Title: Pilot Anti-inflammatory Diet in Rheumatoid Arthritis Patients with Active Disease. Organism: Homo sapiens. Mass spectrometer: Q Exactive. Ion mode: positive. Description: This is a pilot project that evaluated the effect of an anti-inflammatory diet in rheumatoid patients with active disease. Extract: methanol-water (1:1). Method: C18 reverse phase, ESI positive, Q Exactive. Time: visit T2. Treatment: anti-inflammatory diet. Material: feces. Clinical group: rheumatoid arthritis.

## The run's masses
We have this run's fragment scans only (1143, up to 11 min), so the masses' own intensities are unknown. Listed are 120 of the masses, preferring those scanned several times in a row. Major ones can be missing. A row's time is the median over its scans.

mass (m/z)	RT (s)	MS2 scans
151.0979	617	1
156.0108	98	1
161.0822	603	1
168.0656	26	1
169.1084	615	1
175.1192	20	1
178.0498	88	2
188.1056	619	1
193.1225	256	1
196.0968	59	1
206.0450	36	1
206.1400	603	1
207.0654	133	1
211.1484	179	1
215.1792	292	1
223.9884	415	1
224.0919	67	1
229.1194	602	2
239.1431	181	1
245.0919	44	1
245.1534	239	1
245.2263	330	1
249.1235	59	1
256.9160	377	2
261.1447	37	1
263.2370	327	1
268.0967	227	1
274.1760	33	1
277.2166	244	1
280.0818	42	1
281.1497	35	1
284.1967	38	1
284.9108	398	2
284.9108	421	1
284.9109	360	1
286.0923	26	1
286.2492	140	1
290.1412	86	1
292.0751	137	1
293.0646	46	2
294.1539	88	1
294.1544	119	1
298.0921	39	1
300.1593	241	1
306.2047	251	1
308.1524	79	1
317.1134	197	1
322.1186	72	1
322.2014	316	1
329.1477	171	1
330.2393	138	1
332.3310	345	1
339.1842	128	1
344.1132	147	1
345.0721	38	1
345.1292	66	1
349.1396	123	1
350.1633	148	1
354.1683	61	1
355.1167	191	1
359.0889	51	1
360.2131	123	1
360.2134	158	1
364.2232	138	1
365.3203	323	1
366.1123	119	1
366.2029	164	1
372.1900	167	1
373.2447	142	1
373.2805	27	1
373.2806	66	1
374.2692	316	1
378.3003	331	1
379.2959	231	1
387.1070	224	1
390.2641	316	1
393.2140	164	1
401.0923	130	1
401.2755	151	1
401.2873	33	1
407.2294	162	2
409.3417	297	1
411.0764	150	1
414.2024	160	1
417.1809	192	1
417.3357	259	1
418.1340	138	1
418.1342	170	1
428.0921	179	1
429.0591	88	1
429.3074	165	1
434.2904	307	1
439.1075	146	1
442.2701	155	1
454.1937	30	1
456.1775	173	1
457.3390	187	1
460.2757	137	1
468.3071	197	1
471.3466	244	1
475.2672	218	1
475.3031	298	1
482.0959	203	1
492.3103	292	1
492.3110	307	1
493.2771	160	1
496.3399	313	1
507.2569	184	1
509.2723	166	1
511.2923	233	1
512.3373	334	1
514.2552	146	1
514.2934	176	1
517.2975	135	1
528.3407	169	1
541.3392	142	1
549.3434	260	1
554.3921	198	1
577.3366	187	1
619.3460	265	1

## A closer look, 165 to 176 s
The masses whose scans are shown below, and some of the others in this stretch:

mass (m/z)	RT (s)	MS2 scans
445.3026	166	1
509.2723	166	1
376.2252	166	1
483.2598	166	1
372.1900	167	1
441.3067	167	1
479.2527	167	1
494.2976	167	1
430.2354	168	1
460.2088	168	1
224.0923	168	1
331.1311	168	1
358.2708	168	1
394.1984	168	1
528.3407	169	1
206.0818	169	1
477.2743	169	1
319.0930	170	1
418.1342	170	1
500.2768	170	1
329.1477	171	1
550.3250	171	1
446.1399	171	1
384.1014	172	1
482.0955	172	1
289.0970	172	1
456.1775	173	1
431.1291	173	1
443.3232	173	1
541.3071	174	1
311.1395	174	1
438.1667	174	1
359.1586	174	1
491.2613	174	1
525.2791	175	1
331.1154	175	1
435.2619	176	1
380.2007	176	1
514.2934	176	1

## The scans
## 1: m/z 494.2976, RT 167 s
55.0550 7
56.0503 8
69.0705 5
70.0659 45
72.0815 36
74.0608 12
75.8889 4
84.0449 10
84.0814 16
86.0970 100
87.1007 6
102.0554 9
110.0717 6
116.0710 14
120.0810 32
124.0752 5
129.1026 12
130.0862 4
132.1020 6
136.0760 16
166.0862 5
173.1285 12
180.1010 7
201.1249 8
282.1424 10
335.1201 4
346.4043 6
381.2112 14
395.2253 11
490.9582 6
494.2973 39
Small ions: 120.0810 C8H10N+, 86.0970 C5H12N+, 84.0814 C5H10N+, 72.0815 C4H10N+, 70.0659 C4H8N+. Commonly read as 120.0810 (phenylalanine immonium), 86.0970 (leucine or isoleucine immonium), 84.0814 (lysine or pipecolate immonium), though other structures fit. Formula candidates: C24H40N5O6+, score 0.11. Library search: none.

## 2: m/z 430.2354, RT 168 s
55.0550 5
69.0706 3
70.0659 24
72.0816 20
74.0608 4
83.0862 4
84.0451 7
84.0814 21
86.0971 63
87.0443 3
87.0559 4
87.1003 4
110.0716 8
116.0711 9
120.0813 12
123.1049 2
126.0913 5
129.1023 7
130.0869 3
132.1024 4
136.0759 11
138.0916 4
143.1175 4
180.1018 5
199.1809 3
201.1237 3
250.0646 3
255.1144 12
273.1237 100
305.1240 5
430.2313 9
Small ions: 136.0759 C8H10NO+, 120.0813 C8H10N+, 116.0711 C5H10NO2+, 86.0971 C5H12N+, 84.0814 C5H10N+. Commonly read as 86.0971 (leucine or isoleucine immonium), 84.0814 (lysine or pipecolate immonium), though other structures fit. No confident formula. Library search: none.

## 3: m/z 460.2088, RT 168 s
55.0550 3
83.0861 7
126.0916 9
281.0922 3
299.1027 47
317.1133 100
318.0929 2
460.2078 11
Ion formula probably C23H30N3O7+. A better scan would help confirm this. Estimated probability 0.60.

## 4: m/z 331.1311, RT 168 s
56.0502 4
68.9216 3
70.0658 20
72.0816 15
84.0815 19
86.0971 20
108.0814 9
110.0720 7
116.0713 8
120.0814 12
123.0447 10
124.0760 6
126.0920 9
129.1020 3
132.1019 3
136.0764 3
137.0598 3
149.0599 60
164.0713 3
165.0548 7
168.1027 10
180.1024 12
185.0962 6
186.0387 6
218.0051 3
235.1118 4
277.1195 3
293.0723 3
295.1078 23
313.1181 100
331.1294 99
Ion formula probably C17H19N2O5+. Estimated probability 0.69.

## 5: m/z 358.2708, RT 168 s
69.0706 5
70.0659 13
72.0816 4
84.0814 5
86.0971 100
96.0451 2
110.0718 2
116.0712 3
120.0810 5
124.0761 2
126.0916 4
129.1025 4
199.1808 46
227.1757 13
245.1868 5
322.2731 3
Ion C18H36N3O4+, likely [M+H]+ of C18H35N3O4; structure open. Estimated probability 0.95.
Ranked candidates for C18H35N3O4 [M+H]+:
  Leu-leu-leu, CC(C)CC(N)C(=O)NC(CC(C)C)C(=O)NC(CC(C)C)C(=O)O: 0.15
  Ile-Ile-Ile, CCC(C)C(N)C(=O)NC(C(=O)NC(C(=O)O)C(C)CC)C(C)CC: 0.04
  something else: 0.81

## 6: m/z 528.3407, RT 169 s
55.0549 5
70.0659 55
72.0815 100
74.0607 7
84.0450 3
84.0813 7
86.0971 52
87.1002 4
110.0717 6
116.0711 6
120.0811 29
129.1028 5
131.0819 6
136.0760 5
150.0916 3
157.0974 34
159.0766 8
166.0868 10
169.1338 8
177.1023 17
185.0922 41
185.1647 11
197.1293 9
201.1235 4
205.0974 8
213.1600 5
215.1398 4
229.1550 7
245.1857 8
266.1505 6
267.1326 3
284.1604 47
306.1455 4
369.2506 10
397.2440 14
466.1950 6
Ion C25H46N5O7+, likely [M+H]+ of C25H45N5O7; structure open. Estimated probability 0.77.

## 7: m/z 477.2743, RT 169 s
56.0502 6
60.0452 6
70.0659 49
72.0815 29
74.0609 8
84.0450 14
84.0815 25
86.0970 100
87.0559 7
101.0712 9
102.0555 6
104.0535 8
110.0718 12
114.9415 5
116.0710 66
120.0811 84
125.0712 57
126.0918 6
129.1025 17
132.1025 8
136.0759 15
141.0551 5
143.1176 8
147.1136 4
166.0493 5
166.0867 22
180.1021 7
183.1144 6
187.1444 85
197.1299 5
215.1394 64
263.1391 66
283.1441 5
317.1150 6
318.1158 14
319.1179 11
Small ions: 125.0712 C6H9N2O+, 120.0811 C8H10N+, 116.0710 C5H10NO2+, 86.0970 C5H12N+, 72.0815 C4H10N+. Commonly read as 120.0811 (phenylalanine immonium), 86.0970 (leucine or isoleucine immonium), though other structures fit. Formula candidates: C29H37N2O4+, score 0.47. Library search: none.

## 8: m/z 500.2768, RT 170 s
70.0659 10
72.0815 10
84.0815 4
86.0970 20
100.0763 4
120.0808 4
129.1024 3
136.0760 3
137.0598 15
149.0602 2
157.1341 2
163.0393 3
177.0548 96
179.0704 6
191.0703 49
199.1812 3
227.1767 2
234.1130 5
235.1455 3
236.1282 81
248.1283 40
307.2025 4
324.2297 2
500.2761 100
Ion C27H38N3O6+, likely [M+H]+ of C27H37N3O6; structure open. Estimated probability 0.84.
Ranked candidates for C27H37N3O6 [M+H]+:
  COc1cc(C=CC(=O)NCCCCNCCCNC(=O)CCc2ccc(O)c(OC)c2)ccc1O (in silico): 0.11
  something else: 0.89

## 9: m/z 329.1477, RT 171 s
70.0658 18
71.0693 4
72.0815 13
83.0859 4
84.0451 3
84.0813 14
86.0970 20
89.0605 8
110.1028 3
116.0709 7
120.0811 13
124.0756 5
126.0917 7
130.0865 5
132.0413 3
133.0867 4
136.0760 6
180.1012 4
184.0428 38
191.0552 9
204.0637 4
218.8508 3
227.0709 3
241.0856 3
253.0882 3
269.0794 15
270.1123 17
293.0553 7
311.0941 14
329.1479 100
The ion is C16H22N2NaO4+. Another ion of the same compound would help confirm this. Estimated probability 0.95.

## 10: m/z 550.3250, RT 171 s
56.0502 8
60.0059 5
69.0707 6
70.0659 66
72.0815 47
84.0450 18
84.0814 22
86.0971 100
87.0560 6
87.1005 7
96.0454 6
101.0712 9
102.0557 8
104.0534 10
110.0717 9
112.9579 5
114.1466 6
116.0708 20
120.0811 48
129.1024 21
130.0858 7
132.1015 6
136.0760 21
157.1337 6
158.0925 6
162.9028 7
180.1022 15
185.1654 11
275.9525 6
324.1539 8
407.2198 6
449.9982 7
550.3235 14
Small ions: 120.0811 C8H10N+, 86.0971 C5H12N+, 84.0814 C5H10N+, 72.0815 C4H10N+, 70.0659 C4H8N+. Commonly read as 120.0811 (phenylalanine immonium), 86.0971 (leucine or isoleucine immonium), 84.0814 (lysine or pipecolate immonium), though other structures fit. No confident formula. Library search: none.

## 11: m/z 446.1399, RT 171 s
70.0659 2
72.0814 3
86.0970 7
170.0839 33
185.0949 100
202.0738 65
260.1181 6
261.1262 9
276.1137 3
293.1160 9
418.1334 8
Small ions: 86.0970 C5H12N+. Formula candidates: C23H26Cl2N3O2+, score 0.47. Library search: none.

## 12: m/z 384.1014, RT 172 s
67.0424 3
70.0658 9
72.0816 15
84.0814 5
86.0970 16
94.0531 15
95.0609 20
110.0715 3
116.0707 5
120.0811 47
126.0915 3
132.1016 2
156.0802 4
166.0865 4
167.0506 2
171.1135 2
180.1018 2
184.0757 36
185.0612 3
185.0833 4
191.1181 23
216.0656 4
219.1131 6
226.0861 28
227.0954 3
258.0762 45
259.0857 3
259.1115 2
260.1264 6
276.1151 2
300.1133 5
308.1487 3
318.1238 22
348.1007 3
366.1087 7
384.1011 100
Small ions: 120.0811 C8H10N+, 95.0609 C5H7N2+, 86.0970 C5H12N+, 84.0814 C5H10N+, 70.0658 C4H8N+. Commonly read as 120.0811 (phenylalanine immonium), 70.0658 (proline immonium), though other structures fit. Formula candidates: C19H18N3O4S+, score 0.84. The first would be C19H17N3O4S as [M+H]+. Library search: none.

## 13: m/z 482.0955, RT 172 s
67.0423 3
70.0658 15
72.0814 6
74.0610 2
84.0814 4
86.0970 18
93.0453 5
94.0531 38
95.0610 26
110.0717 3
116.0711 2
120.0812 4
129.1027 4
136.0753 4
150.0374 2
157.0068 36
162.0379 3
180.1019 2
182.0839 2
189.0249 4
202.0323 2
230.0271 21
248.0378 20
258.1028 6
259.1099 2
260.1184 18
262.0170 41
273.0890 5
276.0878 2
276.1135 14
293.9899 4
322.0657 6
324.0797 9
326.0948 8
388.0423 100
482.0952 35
[M+H]+ of C22H19N5O4S2; a weak lead is O=S(=O)(Nc1ccccn1)c1ccc(Nc2ccc(S(=O)(=O)Nc3ccccn3)cc2)cc1 or something close to it. Estimated probability 0.52. Class: Benzene and substituted derivatives.
Ranked candidates for C22H19N5O4S2 [M+H]+:
  O=S(=O)(Nc1ccccn1)c1ccc(Nc2ccc(S(=O)(=O)Nc3ccccn3)cc2)cc1: 0.40
  something else: 0.60

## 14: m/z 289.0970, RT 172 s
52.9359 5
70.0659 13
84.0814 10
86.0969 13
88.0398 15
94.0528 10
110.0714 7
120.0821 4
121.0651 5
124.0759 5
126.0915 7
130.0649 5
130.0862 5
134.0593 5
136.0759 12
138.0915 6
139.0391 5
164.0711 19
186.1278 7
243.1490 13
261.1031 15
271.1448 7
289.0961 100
Precursor loses CO to 261.1031. Ion formula probably C18H13N2O2+.

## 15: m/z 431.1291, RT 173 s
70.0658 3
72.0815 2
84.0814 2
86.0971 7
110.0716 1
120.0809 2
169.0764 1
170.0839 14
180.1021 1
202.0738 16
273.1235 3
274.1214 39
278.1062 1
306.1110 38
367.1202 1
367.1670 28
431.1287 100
Ion formula probably C22H19N6O2S+. Estimated probability 0.57.
Ranked candidates for C22H18N6O2S [M+H]+:
  O=S(=O)(Nc1ccccn1)c1ccc(N=Nc2ccc(Nc3ccncc3)cc2)cc1 (in silico): 0.16
  something else: 0.84

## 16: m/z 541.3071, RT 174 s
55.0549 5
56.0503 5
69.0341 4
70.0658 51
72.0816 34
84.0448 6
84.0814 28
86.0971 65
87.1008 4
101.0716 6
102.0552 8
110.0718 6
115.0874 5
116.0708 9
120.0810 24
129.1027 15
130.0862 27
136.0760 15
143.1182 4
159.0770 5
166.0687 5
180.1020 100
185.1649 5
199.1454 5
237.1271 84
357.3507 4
Small ions: 130.0862 C6H12NO2+, 120.0810 C8H10N+, 86.0971 C5H12N+, 84.0814 C5H10N+, 70.0658 C4H8N+. Commonly read as 120.0810 (phenylalanine immonium), 86.0971 (leucine or isoleucine immonium), 84.0814 (lysine or pipecolate immonium), though other structures fit. Formula candidates: C34H41N2O4+, score 0.10. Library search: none.

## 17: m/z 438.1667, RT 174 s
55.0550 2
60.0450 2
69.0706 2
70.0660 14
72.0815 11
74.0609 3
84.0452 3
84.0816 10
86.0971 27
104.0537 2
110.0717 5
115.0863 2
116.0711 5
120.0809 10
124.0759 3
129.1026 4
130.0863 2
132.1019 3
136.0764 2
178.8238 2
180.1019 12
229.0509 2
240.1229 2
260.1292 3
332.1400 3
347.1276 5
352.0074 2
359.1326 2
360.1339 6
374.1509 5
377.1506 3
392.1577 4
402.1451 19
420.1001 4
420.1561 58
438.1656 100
Precursor loses H2O to 420.1561. Ion formula probably C23H24N3O6+. Another ion of the same compound would help confirm this. Estimated probability 0.74.

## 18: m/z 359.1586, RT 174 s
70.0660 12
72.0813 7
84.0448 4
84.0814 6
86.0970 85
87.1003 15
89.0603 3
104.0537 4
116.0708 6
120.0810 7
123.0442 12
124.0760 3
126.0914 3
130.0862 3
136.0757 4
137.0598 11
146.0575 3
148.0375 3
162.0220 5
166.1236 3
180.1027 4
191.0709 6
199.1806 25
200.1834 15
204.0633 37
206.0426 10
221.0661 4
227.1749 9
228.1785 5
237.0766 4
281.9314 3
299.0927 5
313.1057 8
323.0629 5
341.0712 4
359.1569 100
Ion C17H24N2NaO5+, likely [M+Na]+ of C17H24N2O5; structure open. A better scan would help confirm this. Estimated probability 0.70.

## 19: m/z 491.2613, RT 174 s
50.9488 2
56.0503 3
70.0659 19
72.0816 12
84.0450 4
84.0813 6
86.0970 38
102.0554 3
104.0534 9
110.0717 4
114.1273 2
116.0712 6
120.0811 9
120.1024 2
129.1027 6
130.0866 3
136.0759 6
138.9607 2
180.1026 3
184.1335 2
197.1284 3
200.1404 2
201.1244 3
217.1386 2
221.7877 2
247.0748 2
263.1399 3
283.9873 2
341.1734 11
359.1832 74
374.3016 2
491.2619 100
Small ions: 136.0759 C8H10NO+, 129.1027 C6H13N2O+, 120.0811 C8H10N+, 86.0970 C5H12N+, 84.0813 C5H10N+. Commonly read as 86.0970 (leucine or isoleucine immonium), though other structures fit. Formula candidates: C23H35N6O6+, score 0.08. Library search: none.

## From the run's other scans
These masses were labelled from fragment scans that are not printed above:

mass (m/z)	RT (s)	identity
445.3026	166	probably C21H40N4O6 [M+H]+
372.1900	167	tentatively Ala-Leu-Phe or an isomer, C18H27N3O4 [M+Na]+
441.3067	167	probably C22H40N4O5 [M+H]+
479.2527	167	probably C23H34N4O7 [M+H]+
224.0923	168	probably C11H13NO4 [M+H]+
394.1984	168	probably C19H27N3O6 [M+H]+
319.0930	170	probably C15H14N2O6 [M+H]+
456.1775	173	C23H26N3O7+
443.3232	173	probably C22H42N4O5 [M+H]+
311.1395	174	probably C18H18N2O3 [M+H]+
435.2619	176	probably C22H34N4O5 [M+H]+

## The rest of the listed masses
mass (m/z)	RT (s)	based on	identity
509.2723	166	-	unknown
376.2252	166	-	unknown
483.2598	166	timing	probably [M+K]+ of the molecule that gives 445.3026 (C21H40N4O6)
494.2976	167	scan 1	unknown
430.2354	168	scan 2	unknown
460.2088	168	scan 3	tentatively C23H30N3O7+
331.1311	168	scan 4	tentatively C17H19N2O5+
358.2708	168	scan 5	probably C18H35N3O4 [M+H]+
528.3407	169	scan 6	probably C25H45N5O7 [M+H]+
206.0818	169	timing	probably [M+H-H2O]+ of the molecule that gives 224.0923 (C11H13NO4)
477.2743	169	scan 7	unknown
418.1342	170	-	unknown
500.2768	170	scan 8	probably C27H37N3O6 [M+H]+
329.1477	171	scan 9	probably C16H22N2NaO4+
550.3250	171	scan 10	unknown
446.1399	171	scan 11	unknown
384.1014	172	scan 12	unknown
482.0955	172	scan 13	tentatively O=S(=O)(Nc1ccccn1)c1ccc(Nc2ccc(S(=O)(=O)Nc3ccccn3)cc2)cc1 or an isomer, C22H19N5O4S2 [M+H]+, often an added standard
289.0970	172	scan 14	tentatively C18H13N2O2+
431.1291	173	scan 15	tentatively C22H19N6O2S+
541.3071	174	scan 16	unknown
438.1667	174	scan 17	tentatively C23H24N3O6+
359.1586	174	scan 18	probably C17H24N2O5 [M+Na]+
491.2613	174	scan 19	unknown
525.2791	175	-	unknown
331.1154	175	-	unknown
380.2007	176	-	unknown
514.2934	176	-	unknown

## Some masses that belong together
- At 166 s, 2 masses probably come from one molecule, C21H40N4O6: 445.3026 [M+H]+ and 483.2598 [M+K]+.
- At 168 s, 2 masses probably come from one molecule, C11H13NO4: 224.0923 [M+H]+ and 206.0818 [M+H-H2O]+.